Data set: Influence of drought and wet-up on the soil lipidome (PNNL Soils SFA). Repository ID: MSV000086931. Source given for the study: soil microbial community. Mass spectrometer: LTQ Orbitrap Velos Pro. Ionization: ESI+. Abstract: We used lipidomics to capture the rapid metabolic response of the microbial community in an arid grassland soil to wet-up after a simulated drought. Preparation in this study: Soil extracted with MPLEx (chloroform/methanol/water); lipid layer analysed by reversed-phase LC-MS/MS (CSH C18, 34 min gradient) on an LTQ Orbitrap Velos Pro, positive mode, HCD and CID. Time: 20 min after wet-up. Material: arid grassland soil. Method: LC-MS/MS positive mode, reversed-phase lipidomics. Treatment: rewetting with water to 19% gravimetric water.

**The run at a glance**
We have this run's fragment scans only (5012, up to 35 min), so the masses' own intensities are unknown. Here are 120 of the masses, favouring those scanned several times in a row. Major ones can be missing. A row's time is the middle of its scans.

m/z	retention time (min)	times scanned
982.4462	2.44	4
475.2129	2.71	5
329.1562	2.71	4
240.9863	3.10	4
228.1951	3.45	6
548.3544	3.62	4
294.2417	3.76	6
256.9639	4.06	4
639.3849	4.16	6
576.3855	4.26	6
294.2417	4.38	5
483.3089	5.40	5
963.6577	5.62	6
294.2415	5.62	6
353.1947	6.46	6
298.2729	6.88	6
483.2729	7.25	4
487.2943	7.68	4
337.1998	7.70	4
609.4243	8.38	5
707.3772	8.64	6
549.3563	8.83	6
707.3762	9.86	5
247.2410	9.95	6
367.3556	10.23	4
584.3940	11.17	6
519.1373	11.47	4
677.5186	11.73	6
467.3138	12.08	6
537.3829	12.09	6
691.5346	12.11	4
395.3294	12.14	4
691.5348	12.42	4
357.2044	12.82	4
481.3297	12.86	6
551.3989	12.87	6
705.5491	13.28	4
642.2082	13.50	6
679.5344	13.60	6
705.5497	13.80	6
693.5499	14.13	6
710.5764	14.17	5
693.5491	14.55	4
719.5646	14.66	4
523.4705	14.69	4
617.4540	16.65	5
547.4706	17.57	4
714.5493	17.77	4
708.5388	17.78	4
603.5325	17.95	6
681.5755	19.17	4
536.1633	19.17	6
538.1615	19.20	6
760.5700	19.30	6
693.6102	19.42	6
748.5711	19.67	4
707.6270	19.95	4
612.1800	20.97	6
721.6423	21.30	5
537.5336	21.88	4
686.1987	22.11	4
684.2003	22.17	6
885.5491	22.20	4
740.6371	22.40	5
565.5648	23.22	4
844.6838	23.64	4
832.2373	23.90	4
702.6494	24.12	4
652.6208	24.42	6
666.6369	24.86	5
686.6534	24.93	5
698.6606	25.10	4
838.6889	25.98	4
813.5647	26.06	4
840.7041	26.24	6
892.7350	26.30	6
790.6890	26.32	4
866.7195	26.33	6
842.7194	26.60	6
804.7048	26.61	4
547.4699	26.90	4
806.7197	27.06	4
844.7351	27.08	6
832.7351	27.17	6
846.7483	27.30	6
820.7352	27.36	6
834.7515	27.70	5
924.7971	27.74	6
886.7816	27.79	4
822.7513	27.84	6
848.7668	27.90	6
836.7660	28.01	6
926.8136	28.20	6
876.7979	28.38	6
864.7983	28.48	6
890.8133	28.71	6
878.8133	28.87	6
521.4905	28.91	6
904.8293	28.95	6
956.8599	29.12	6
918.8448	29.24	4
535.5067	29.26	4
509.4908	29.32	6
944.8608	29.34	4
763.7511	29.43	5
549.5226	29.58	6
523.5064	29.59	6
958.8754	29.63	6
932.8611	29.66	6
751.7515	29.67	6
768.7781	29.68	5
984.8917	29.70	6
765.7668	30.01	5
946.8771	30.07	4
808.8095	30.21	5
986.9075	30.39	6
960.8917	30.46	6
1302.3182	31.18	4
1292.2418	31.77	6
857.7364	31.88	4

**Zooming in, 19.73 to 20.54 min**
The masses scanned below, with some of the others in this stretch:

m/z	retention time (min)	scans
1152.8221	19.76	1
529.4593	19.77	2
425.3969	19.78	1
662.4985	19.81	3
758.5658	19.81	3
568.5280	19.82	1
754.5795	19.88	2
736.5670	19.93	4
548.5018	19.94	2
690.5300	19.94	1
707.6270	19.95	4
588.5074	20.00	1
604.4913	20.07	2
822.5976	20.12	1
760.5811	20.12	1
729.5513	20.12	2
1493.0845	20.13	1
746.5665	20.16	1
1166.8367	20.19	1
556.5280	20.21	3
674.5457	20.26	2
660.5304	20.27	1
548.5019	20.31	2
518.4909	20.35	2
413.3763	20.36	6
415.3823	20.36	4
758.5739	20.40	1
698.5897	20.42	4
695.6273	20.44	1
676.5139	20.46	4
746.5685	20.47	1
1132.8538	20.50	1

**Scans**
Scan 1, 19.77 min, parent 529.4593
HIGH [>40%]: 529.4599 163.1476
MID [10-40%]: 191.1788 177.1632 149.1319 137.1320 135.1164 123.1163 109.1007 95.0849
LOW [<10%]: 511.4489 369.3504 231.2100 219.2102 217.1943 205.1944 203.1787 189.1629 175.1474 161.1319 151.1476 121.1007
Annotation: C35H61O3+; most likely C35H60O3 as [M+H]+. No structure assigned.

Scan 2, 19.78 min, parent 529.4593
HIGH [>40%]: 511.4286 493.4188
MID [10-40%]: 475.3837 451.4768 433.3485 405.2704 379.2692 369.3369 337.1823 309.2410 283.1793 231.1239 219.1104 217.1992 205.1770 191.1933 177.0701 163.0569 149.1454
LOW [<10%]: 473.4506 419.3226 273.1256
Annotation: The ion is C35H61O3+. A better scan would help confirm this. Some main peaks are unassigned, so the spectrum may be mixed.

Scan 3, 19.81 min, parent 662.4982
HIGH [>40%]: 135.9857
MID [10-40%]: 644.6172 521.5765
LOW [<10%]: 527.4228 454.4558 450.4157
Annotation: Likely inorganic or metal-containing ion. A better scan would help confirm this.

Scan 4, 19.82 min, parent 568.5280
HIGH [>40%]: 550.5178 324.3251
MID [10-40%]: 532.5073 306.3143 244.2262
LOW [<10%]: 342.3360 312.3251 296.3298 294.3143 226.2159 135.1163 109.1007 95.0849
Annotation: Losses from the precursor: H2O to 550.5178, 2 H2O to 532.5073. A weak lead: Cer 35:1;O3, C35H69NO4, [M+H]+.

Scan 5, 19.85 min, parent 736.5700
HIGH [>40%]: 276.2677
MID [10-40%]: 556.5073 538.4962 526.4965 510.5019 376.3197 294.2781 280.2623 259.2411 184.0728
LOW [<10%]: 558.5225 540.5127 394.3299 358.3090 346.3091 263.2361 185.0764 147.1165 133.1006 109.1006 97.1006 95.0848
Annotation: C43H78NO8+; most likely C43H77NO8 as [M+H]+. No structure assigned.

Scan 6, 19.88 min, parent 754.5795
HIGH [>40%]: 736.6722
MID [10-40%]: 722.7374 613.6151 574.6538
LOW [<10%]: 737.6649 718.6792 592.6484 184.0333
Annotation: Tentative composition C43H80NO9+. This ion alone may not settle the call. Some main peaks are unassigned, so the spectrum may be mixed.

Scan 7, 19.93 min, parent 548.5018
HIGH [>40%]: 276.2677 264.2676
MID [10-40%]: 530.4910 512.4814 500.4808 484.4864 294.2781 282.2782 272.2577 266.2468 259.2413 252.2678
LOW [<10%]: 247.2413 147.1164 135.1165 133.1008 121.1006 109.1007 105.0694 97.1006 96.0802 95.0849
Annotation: [M+H]+ of Cer 35:3;O2, C35H65NO3 (rule-based lipid annotation).

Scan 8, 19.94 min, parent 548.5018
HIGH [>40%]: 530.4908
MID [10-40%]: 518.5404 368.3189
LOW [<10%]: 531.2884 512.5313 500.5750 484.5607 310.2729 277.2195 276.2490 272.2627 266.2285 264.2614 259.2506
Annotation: Losses from the precursor: H2O to 530.4908. Tentative composition C35H66NO3+.

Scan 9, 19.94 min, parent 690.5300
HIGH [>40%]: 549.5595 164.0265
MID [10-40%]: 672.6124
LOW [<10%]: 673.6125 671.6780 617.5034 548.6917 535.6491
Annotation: Likely inorganic or metal-containing ion.

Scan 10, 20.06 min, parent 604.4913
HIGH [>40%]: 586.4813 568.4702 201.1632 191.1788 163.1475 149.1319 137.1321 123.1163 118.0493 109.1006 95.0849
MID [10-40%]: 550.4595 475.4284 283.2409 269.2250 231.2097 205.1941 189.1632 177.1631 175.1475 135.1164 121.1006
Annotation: C37H66NO5+; most likely C37H65NO5 as [M+H]+. No structure assigned. Class: Prenol lipids.

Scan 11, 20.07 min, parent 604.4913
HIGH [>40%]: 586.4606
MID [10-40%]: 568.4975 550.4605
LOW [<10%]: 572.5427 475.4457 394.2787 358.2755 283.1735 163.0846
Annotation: Losses from the precursor: 3 H2O to 550.4605. The ion is C37H66NO5+. A better scan would help confirm this.

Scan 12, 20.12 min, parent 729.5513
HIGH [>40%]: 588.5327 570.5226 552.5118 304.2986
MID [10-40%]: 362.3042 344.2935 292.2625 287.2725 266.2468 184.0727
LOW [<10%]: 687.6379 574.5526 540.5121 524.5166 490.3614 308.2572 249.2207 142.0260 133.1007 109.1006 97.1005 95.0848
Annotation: The ion is C40H78N2O7P+.

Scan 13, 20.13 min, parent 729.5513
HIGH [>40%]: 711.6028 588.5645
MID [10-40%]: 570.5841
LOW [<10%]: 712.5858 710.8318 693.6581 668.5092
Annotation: The ion is C40H78N2O7P+. A better scan would help confirm this.

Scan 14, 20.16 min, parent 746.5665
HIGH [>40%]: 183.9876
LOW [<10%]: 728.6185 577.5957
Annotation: Tentative composition C41H81NO8P+.

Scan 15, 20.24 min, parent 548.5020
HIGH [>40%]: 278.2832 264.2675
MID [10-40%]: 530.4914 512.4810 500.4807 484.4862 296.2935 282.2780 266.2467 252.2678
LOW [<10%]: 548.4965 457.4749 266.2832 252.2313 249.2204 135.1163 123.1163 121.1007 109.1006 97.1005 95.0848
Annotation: Cer 35:3;O2, C35H65NO3, [M+H]+; ceramide by its class-specific fragments. Sum composition; the individual chains are not resolved.

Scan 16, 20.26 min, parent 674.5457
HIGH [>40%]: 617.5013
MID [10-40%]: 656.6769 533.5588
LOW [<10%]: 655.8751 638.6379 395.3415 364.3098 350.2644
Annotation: Likely inorganic or metal-containing ion.

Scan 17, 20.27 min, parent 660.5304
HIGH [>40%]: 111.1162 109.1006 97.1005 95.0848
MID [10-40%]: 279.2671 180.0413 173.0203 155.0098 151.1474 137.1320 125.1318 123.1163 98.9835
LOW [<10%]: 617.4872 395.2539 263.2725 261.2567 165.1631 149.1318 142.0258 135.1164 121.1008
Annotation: A weak lead: PE O-32:2, C37H74NO6P, [M+H]+.

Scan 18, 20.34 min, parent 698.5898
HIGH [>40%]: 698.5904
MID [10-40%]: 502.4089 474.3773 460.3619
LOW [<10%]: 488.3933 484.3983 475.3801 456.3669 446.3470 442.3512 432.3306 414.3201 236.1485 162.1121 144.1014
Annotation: Level 3: DGTS 31:0 | C41H79NO7 | [M+H]+. Only the total of carbons and double bonds is known.

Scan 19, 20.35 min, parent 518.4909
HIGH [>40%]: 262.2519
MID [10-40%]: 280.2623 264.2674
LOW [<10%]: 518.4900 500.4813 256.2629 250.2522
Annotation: C34H64NO2+; most likely C34H65NO3 as [M+H-H2O]+. No structure assigned.

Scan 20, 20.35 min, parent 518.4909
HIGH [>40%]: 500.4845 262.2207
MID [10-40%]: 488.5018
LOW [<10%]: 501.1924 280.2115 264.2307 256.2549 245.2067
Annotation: The ion is C34H64NO2+. A better scan would help confirm this.

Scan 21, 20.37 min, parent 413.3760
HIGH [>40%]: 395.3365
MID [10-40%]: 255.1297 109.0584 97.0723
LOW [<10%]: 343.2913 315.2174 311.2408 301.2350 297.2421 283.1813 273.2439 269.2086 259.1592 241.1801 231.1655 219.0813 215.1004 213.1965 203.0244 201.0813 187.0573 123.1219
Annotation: Tentative composition C29H49O+. A better scan would help confirm this. Some main peaks are unassigned, so the spectrum may be mixed.

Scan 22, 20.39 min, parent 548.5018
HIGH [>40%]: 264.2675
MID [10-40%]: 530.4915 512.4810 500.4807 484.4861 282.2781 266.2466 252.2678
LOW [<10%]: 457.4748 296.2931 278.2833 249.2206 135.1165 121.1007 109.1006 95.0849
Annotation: Fragments are those of a ceramide. Mass fits Cer 18:1;O2/17:2, C35H65NO3, as [M+H]+.

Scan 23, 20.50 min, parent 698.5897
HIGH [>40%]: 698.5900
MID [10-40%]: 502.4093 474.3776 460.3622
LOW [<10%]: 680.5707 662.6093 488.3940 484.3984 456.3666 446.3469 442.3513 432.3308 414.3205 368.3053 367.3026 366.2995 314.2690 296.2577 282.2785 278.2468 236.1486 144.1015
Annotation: Fragments are those of a DGTS or DGTA betaine lipid. Mass fits DGTS 31:0, C41H79NO7, as [M+H]+.

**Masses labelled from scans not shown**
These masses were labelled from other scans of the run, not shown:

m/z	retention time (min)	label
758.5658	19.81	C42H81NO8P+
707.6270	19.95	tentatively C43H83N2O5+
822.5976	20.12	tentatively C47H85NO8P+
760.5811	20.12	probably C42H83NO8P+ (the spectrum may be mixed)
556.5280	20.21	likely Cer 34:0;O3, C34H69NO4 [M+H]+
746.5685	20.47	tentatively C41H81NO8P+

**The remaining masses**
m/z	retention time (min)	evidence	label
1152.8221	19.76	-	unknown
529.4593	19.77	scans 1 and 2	probably C35H60O3 [M+H]+
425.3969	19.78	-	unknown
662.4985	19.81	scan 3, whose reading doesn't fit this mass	unknown
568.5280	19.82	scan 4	tentatively Cer 35:1;O3, C35H69NO4 [M+H]+
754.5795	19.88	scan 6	tentatively C43H80NO9+ (the spectrum may be mixed)
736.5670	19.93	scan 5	probably C43H77NO8 [M+H]+
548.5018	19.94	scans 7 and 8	Cer 35:3;O2, C35H65NO3 [M+H]+
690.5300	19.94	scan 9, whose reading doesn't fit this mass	unknown
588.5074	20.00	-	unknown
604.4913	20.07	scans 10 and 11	probably C37H65NO5 [M+H]+
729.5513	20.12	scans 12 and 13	C40H78N2O7P+
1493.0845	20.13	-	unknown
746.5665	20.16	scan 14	tentatively C41H81NO8P+
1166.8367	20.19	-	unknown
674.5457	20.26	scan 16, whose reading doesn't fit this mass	unknown
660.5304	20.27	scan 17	tentatively PE O-32:2, C37H74NO6P [M+H]+
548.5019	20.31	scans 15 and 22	Cer 35:3;O2, C35H65NO3 [M+H]+
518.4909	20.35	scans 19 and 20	probably C34H65NO3 [M+H-H2O]+
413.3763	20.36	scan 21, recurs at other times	tentatively C29H49O+ (the spectrum may be mixed) (perhaps background, or a peak's tail)
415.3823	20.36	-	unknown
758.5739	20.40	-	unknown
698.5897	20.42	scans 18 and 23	DGTS 31:0, C41H79NO7 [M+H]+
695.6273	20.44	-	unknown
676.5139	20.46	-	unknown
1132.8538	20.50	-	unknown